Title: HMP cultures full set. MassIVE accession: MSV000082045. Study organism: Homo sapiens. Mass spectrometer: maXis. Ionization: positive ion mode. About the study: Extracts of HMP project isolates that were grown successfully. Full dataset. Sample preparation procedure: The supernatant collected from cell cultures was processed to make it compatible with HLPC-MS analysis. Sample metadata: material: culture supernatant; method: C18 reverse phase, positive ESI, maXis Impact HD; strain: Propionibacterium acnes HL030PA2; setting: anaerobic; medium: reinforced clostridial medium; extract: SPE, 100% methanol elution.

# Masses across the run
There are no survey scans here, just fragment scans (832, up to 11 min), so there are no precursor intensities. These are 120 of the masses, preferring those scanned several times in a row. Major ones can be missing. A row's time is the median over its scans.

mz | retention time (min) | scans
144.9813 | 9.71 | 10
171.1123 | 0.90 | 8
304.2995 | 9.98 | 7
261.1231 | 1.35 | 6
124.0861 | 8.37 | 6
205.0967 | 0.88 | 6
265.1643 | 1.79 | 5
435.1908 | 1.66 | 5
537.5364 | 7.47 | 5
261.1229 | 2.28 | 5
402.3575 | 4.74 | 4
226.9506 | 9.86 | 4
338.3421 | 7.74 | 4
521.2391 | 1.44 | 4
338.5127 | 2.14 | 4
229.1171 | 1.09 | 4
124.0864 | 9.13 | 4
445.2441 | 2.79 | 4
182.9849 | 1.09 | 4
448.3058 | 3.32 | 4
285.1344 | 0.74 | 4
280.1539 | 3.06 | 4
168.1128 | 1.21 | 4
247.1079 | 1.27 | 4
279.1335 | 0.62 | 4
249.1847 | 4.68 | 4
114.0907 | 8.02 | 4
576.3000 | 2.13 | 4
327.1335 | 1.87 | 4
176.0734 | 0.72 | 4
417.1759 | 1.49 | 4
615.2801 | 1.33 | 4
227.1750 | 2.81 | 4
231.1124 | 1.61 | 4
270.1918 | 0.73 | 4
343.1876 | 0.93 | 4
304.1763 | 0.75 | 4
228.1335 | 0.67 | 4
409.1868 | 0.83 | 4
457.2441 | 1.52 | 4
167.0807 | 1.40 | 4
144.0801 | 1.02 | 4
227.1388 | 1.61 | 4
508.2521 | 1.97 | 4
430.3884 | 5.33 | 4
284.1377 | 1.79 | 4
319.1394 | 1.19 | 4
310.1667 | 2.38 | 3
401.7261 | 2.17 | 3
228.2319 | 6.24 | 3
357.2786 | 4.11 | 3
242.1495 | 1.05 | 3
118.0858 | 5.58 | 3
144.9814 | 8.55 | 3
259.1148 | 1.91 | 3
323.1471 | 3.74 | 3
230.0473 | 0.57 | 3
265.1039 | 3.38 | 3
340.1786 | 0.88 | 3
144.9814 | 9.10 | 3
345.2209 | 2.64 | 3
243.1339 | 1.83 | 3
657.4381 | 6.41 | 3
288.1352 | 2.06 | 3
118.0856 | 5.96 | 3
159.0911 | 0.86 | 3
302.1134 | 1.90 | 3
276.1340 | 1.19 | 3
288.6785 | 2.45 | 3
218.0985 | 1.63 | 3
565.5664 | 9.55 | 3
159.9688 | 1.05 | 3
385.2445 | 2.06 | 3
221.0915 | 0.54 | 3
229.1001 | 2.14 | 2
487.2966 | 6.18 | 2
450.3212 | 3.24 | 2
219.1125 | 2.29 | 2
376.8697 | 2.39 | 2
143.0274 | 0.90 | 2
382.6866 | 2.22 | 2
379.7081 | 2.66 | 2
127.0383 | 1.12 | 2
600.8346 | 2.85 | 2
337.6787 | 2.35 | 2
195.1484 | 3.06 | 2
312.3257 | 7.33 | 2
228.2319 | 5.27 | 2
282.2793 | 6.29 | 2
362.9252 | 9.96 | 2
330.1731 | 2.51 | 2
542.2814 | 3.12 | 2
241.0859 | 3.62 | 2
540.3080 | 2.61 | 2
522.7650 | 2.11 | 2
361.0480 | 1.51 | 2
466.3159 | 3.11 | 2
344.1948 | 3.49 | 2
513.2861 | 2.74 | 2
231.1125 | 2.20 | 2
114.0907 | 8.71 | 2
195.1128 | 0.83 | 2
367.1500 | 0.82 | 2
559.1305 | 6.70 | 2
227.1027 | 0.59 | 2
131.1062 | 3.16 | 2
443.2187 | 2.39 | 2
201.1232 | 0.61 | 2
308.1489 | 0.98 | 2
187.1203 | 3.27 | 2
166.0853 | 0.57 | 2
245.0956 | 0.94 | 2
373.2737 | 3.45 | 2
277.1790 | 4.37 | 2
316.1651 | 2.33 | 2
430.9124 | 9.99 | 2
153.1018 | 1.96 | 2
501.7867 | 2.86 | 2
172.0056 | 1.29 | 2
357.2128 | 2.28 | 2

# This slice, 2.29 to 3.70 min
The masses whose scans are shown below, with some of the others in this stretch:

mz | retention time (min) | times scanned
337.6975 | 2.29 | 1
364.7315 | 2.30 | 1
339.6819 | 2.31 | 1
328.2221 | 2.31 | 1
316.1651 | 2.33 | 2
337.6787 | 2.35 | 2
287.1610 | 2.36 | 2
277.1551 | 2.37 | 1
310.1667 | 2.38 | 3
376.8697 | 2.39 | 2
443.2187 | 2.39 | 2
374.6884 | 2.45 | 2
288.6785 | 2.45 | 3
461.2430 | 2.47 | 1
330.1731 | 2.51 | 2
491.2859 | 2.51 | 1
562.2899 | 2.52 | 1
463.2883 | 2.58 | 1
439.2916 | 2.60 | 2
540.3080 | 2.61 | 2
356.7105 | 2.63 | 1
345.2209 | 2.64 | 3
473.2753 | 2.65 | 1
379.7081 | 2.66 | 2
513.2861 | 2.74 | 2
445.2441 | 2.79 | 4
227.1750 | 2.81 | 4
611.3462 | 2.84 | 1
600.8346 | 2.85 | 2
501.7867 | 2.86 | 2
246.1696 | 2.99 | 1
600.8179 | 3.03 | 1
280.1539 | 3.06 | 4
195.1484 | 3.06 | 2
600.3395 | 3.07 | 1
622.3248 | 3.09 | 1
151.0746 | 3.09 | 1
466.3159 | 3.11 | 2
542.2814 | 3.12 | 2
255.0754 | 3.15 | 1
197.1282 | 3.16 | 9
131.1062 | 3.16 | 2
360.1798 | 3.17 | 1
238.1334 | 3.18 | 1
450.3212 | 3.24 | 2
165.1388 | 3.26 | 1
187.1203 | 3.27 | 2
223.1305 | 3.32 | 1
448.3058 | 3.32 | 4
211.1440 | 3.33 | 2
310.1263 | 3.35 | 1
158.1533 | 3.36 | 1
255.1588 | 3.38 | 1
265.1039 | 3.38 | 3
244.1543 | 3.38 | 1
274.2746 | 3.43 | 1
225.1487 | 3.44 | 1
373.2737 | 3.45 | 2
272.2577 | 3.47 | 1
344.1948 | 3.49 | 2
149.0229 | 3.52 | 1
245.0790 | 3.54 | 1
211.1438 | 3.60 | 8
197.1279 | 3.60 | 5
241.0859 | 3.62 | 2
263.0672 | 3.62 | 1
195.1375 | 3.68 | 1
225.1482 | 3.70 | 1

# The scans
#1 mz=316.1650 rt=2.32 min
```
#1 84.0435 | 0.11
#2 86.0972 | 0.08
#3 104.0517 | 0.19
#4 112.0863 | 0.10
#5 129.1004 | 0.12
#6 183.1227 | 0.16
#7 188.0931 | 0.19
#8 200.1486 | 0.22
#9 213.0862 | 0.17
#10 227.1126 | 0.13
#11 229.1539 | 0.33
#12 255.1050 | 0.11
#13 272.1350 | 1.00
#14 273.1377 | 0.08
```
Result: Tentative composition C17H22N3O3+. This ion alone may not settle the call. Much of the strong signal is not assigned to this ion.

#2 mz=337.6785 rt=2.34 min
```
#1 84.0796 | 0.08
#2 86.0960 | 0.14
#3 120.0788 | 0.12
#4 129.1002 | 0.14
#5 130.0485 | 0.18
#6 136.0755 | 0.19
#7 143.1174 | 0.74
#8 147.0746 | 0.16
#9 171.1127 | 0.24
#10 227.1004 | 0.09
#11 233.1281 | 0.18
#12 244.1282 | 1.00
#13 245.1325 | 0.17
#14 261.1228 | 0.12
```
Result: Fragments with one fitting formula: 86.0960 C5H12N+, 84.0796 C5H10N+.

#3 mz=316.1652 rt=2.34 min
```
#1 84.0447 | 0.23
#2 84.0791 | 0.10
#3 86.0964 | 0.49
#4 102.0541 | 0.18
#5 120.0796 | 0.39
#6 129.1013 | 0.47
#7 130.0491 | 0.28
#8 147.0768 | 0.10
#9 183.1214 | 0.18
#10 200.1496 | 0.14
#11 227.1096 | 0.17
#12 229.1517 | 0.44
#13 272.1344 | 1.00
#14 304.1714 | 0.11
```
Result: Fragments with one fitting formula: 130.0491 C5H8NO3+, 102.0541 C4H8NO2+, 86.0964 C5H12N+, 84.0447 C4H6NO+.

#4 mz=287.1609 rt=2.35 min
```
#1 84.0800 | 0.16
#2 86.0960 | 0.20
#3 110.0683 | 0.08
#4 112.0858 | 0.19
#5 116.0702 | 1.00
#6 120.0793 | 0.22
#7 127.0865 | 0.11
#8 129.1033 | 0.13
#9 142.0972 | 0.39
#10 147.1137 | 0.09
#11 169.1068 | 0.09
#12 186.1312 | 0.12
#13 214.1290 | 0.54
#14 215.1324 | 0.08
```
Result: Losses from the precursor: C8H13NO5 to 84.0800. Fragments with one fitting formula: 116.0702 C5H10NO2+, 86.0960 C5H12N+, 84.0800 C5H10N+. Tentative formulas, best first: C13H23N2O5+ 0.10.

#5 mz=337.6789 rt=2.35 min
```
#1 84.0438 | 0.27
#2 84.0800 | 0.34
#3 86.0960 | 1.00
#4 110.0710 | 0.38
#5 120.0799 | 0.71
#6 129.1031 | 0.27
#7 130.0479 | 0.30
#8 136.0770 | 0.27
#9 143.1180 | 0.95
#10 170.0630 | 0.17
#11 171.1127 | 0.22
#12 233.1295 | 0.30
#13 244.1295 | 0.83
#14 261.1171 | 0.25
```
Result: Fragments with one fitting formula: 120.0799 C8H10N+, 86.0960 C5H12N+, 84.0800 C5H10N+, 84.0438 C4H6NO+.

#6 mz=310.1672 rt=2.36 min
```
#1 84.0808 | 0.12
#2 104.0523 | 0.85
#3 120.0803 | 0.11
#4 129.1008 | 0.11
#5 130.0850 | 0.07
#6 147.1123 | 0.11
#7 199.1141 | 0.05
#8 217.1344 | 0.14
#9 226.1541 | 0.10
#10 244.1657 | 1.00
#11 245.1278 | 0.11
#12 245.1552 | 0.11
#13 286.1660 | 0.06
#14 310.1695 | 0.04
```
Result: Fragments with one fitting formula: 120.0803 C8H10N+, 84.0808 C5H10N+. Tentative formulas, best first: C13H28NO5S+ 0.10.

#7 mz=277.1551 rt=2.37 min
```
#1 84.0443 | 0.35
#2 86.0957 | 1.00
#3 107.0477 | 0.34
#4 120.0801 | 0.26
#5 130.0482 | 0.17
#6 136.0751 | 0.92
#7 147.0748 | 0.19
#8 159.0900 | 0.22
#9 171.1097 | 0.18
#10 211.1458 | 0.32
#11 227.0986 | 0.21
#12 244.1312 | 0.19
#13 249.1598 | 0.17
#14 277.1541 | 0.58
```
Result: [M+H]+ of C15H20N2O3; a weak lead is Cyclo(Tyr-Leu), CC(C)CC1NC(=O)C(Cc2ccc(O)cc2)NC1=O or something close to it. (p = 0.64).
Annotated peaks:
- 277.1541 C15H21N2O3+ (precursor)
- 249.1598 C14H21N2O2+ (CO lost)
- 159.0900 C10H11N2+
- 147.0748 C5H11N2O3+
- 136.0751 C8H10NO+
- 120.0801 C8H10N+
- 107.0477 C7H7O+
- 86.0957 C5H12N+
- 84.0443 C4H6NO+
Ranked candidates for C15H20N2O3 [M+H]+:
- Cyclo(Tyr-Leu), CC(C)CC1NC(=O)C(Cc2ccc(O)cc2)NC1=O: 0.41
- CCC(C)C1NC(=O)C(Cc2ccc(O)cc2)NC1=O: 0.11
- other: 0.48

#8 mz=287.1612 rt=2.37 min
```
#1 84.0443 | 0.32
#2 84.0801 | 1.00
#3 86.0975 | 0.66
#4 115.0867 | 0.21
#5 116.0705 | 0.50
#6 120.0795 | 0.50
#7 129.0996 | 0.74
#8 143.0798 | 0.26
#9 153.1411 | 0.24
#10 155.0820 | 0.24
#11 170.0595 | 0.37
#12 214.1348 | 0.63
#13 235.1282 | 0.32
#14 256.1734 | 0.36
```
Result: Tentative composition C13H23N2O5+. The call may need more than this one scan.

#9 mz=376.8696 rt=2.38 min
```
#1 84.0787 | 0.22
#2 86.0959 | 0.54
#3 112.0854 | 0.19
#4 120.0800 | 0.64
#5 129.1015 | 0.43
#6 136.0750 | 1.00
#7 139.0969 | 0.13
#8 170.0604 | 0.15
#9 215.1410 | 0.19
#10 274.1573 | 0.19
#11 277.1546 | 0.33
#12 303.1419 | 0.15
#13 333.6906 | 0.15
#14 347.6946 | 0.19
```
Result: Fragments with one fitting formula: 120.0800 C8H10N+, 86.0959 C5H12N+.

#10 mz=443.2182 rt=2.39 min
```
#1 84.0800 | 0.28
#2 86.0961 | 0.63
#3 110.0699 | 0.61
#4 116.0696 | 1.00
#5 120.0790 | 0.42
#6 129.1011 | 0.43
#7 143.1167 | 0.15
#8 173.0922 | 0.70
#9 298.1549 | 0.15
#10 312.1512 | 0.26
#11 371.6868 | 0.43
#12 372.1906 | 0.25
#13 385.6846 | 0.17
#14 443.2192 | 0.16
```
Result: Fragments with one fitting formula: 116.0696 C5H10NO2+, 86.0961 C5H12N+, 84.0800 C5H10N+. Tentative formulas, best first: C24H31N2O6+ 0.34.

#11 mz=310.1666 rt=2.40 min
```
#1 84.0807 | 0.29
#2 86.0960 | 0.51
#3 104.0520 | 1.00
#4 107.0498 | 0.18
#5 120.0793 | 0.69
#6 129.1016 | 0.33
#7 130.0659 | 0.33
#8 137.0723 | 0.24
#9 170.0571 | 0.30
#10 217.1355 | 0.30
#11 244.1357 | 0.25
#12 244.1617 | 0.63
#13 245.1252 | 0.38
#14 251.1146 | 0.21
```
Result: Fragments with one fitting formula: 130.0659 C9H8N+, 107.0498 C7H7O+, 86.0960 C5H12N+, 84.0807 C5H10N+.

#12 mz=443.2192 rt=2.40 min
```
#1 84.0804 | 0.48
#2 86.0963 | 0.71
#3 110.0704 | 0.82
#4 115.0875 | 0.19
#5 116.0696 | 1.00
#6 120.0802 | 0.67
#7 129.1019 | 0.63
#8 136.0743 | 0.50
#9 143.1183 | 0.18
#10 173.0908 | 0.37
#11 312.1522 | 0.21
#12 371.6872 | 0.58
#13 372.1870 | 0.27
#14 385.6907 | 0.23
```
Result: Fragments with one fitting formula: 143.1183 C7H15N2O+, 120.0802 C8H10N+, 116.0696 C5H10NO2+, 115.0875 C5H11N2O+, 86.0963 C5H12N+, 84.0804 C5H10N+.

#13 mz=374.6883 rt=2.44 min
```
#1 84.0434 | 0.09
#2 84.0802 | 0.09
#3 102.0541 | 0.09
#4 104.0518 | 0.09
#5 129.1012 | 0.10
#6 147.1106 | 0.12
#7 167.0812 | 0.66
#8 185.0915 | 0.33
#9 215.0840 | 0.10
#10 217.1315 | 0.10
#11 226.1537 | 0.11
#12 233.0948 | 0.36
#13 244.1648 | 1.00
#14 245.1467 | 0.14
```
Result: Fragments with one fitting formula: 102.0541 C4H8NO2+, 84.0802 C5H10N+.

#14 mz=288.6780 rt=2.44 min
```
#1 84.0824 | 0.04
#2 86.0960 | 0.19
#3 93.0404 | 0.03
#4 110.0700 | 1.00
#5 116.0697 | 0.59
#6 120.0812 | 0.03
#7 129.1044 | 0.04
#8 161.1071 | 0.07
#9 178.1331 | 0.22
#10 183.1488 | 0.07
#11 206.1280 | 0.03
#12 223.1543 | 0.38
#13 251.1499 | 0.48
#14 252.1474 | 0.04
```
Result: Fragments with one fitting formula: 86.0960 C5H12N+.

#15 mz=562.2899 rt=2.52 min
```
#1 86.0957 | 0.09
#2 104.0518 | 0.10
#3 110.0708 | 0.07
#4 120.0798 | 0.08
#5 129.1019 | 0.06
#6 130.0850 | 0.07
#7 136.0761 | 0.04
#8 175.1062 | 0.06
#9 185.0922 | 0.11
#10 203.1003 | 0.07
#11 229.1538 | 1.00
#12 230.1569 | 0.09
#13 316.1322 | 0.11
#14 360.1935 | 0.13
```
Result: C24H44N5O8S+; most likely C24H43N5O8S as [M+H]+. No structure assigned. (p = 0.88).
Annotated peaks:
- 360.1935 C16H30N3O4S+
- 316.1322 C13H22N3O4S+
- 229.1538 C11H21N2O3+
- 185.0922 C8H13N2O3+
- 175.1062 C7H15N2O3+
- 136.0761 C8H10NO+
- 130.0850 C6H12NO2+
- 129.1019 C6H13N2O+
- 120.0798 C8H10N+
- 110.0708 C5H8N3+
- 104.0518 C4H10NS+
- 86.0957 C5H12N+

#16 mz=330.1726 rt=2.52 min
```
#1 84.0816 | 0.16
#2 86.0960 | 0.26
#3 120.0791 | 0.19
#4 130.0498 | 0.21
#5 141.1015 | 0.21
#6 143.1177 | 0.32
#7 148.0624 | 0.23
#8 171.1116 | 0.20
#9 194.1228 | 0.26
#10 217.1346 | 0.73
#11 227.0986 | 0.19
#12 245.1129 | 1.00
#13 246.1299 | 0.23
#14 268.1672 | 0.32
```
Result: Fragments with one fitting formula: 130.0498 C5H8NO3+, 86.0960 C5H12N+, 84.0816 C5H10N+.

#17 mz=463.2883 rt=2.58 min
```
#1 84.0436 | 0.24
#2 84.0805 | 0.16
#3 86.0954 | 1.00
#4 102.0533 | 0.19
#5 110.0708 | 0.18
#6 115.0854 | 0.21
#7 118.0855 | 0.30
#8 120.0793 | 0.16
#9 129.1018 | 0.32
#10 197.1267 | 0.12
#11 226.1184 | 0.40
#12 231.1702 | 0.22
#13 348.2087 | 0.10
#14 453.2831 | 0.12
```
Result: Fragments with one fitting formula: 118.0855 C5H12NO2+, 115.0854 C5H11N2O+, 86.0954 C5H12N+, 84.0805 C5H10N+.

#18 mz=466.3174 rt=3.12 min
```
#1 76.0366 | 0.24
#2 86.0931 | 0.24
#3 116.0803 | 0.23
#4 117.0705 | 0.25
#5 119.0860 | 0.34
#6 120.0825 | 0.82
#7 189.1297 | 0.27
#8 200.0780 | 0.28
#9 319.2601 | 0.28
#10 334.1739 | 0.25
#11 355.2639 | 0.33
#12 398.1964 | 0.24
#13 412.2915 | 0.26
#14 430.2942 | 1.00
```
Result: Tentative composition C26H44NO6+.

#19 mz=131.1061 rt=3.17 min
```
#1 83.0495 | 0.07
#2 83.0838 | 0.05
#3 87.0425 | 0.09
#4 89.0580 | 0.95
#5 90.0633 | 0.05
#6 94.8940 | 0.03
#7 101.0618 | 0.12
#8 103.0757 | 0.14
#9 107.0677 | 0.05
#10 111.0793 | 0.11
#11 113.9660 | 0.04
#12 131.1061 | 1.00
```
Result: Ion formula C7H15O2+; adduct and structure open. This scan alone may not settle the call.

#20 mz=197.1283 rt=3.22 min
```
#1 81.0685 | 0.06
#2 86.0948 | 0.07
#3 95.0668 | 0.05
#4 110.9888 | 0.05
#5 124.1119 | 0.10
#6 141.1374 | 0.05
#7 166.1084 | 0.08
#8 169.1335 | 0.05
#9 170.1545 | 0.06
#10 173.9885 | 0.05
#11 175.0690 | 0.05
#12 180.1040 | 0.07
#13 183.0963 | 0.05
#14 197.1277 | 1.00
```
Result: C10H17N2O2+; most likely C10H16N2O2 as [M+H]+. No structure assigned.

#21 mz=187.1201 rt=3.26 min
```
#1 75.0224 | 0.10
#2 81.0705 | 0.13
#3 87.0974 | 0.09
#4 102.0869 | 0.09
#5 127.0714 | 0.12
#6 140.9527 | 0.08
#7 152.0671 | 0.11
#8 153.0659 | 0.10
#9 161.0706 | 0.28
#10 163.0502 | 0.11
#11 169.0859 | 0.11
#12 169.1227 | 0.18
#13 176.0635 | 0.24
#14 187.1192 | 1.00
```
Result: Tentative composition C10H16N2Na+. This ion alone may not settle the call.

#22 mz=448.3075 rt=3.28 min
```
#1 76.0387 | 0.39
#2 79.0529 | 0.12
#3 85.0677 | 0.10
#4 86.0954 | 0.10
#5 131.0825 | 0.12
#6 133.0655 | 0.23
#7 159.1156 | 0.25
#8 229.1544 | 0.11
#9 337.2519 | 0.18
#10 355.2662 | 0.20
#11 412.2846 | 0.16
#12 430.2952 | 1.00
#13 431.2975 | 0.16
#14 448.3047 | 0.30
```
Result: C26H42NO5+; most likely C26H41NO5 as [M+H]+. No structure assigned. (p = 0.73).
Annotated peaks:
- 448.3047 C26H42NO5+ (precursor)
- 430.2952 C26H40NO4+ (H2O lost)
- 412.2846 C26H38NO3+ (2 H2O lost)
- 337.2519 C24H33O+
- 159.1156 C12H15+
- 133.0655 C9H9O+
- 86.0954 C5H12N+
- 79.0529 C6H7+
- 76.0387 C2H6NO2+
Ranked candidates:
- 7-oxo-glycolithocholate, CC(CCC(=O)NCC(=O)O)C1CCC2C3C(=O)CC4CC(O)CCC4(C)C3CCC12C as [M+H]+: 0.06
- CC(CCC(=O)NCC(=O)O)C1CCC2C3CC(=O)C4CC(O)CCC4(C)C3CCC12C as [M+H]+ (in silico): 0.05
- glycohyocholic acid, CC(CCC(=O)NCC(=O)O)C1CCC2C3C(O)C(O)C4CC(O)CCC4(C)C3CCC12C as [M+H-H2O]+: 0.04
- other: 0.85

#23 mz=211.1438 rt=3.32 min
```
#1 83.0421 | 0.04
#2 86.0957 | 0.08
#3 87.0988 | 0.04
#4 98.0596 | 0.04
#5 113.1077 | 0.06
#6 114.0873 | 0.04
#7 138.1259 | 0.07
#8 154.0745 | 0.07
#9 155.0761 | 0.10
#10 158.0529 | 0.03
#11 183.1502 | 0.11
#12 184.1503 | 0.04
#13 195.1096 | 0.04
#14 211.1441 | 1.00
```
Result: Ion formula C11H19N2O2+; adduct and structure open.

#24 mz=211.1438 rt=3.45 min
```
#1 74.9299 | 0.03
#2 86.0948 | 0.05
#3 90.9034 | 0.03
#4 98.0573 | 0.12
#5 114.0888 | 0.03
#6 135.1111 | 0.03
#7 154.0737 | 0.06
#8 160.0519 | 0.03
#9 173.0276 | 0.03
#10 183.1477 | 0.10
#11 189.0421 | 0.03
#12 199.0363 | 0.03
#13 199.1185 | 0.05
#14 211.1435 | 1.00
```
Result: Ion formula C11H19N2O2+; adduct and structure open.

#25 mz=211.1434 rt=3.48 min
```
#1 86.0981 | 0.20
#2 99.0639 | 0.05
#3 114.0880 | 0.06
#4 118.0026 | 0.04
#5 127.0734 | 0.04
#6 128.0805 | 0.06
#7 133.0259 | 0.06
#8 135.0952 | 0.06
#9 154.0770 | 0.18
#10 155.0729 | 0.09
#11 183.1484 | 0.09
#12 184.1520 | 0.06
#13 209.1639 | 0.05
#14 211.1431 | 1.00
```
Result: C11H19N2O2+; most likely C11H18N2O2 as [M+H]+. No structure assigned.

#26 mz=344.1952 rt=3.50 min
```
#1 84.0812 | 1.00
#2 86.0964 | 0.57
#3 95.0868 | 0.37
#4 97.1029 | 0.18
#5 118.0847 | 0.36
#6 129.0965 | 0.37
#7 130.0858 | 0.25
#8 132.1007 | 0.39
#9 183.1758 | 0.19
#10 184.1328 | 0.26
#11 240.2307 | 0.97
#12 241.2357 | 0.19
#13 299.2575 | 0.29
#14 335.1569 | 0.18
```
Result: Fragments with one fitting formula: 118.0847 C5H12NO2+, 86.0964 C5H12N+, 84.0812 C5H10N+.

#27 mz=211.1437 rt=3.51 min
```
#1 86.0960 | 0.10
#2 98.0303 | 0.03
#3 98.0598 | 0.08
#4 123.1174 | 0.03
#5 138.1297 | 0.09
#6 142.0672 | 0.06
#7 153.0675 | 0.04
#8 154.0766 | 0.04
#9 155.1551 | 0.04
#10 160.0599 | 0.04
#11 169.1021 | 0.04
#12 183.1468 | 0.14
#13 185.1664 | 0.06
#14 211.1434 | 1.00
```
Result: Ion formula C11H19N2O2+; adduct and structure open.

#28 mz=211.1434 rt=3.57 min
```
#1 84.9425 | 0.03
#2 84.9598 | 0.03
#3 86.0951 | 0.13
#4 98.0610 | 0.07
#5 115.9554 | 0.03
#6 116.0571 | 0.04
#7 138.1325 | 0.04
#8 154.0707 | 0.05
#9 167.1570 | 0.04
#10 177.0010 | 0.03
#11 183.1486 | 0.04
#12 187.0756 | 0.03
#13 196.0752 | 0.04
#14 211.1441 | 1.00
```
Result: [M+H]+ of C11H18N2O2; a weak lead is Cyclo(proline-leucine), CC(C)CC1NC(=O)C2CCCN2C1=O or something close to it.

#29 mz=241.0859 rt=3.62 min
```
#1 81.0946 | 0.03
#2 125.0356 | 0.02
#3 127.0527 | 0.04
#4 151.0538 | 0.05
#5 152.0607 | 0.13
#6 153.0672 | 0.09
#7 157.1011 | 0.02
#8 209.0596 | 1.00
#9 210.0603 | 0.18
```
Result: [M+H]+ of C15H12O3, probably Methyl 2-benzoylbenzoate, COC(=O)c1ccccc1C(=O)c1ccccc1. (p = 0.77).
Annotated peaks:
- 209.0596 C14H9O2+ (CH4O lost)
- 152.0607 C12H8+•
- 151.0538 C12H7+ (C3H6O3 lost)
Ranked candidates for C15H12O3 [M+H]+:
- Methyl 2-benzoylbenzoate, COC(=O)c1ccccc1C(=O)c1ccccc1: 0.77
- other: 0.23

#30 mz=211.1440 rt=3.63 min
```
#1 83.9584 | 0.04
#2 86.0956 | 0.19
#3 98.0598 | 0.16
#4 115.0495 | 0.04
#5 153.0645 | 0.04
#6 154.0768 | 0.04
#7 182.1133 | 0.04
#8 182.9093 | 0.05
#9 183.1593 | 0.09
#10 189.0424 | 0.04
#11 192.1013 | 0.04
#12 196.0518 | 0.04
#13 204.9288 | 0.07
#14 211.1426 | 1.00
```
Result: C11H19N2O2+; most likely C11H18N2O2 as [M+H]+. No structure assigned.

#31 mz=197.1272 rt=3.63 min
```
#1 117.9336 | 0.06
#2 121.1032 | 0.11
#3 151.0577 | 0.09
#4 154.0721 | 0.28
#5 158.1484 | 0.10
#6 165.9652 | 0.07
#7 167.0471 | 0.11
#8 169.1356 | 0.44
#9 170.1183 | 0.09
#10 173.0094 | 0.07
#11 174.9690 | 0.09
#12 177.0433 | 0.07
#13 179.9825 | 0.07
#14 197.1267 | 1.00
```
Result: Ion formula C10H17N2O2+; adduct and structure open. This scan alone may not settle the call.

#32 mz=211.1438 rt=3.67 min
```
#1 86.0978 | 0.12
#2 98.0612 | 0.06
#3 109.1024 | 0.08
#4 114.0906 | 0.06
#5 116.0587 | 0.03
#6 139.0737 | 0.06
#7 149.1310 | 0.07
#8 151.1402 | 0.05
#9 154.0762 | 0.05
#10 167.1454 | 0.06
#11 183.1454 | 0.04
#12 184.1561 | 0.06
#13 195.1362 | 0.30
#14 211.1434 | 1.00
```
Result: Tentative composition C11H19N2O2+.

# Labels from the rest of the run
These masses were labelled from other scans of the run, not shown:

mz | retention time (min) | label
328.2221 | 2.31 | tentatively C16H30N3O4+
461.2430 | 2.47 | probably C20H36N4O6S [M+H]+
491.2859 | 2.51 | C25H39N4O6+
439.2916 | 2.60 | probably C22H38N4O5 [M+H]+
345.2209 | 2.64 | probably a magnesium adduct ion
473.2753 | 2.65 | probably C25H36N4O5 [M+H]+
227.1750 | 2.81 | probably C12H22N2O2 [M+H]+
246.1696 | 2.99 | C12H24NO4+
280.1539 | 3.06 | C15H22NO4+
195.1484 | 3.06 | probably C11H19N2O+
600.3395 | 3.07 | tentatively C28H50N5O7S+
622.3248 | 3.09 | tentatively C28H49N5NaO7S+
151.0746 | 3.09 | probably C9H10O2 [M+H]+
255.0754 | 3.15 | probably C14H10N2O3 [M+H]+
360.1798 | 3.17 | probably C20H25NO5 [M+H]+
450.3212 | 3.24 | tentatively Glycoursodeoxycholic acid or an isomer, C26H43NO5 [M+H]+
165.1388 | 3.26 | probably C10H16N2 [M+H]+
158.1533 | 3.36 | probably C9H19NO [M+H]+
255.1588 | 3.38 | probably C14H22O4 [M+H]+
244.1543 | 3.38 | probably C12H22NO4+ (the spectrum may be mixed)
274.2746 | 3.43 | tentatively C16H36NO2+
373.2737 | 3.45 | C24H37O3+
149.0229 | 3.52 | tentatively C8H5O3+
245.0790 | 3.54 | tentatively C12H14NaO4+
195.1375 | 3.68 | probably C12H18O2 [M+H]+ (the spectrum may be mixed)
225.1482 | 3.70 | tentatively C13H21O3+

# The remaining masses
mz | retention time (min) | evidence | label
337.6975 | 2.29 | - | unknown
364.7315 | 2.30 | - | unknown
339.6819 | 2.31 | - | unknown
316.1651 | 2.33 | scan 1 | tentatively C17H22N3O3+ (the spectrum may be mixed)
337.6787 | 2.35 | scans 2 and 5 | unknown
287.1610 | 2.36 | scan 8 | tentatively C13H23N2O5+
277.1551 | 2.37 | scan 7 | tentatively Cyclo(Tyr-Leu) or an isomer, C15H20N2O3 [M+H]+
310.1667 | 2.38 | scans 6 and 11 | unknown
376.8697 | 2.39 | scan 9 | unknown
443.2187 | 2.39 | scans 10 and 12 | unknown
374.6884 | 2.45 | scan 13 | unknown
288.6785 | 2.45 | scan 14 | unknown
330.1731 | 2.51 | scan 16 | unknown
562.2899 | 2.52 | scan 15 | probably C24H43N5O8S [M+H]+
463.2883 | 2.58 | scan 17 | unknown
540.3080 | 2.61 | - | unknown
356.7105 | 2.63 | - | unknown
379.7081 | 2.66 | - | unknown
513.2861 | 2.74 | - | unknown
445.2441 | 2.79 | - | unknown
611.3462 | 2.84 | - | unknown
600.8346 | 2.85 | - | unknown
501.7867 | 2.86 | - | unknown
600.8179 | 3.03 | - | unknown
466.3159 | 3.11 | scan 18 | tentatively C26H44NO6+
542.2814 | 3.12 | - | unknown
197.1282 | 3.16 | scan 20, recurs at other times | probably C10H16N2O2 [M+H]+ (perhaps background, or a peak's tail)
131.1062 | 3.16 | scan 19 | probably C7H15O2+
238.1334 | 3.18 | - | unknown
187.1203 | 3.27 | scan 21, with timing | probably [M+Na]+ of the molecule that gives 165.1388 (C10H16N2)
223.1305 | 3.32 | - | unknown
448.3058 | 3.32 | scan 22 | probably C26H41NO5 [M+H]+
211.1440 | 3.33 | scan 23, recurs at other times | probably C11H19N2O2+ (perhaps background, or a peak's tail)
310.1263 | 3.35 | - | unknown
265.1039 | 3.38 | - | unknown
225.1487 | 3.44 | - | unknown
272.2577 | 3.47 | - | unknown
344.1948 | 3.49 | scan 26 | unknown
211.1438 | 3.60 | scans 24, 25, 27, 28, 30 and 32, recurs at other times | tentatively Cyclo(proline-leucine) or an isomer, C11H18N2O2 [M+H]+ (perhaps background, or a peak's tail)
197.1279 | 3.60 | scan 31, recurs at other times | probably C10H17N2O2+ (perhaps background, or a peak's tail)
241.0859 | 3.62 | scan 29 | likely Methyl 2-benzoylbenzoate, C15H12O3 [M+H]+, usually a lab contaminant
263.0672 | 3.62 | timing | probably [M+Na]+ of the molecule that gives 241.0859 (likely Methyl 2-benzoylbenzoate), usually a lab contaminant

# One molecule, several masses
- At 3.26 min, 2 masses probably come from one molecule, C10H16N2: 165.1388 [M+H]+ and 187.1203 [M+Na]+.
- At 3.62 min, 2 masses probably come from one molecule, likely Methyl 2-benzoylbenzoate (C15H12O3), usually a lab contaminant: 241.0859 [M+H]+ and 263.0672 [M+Na]+.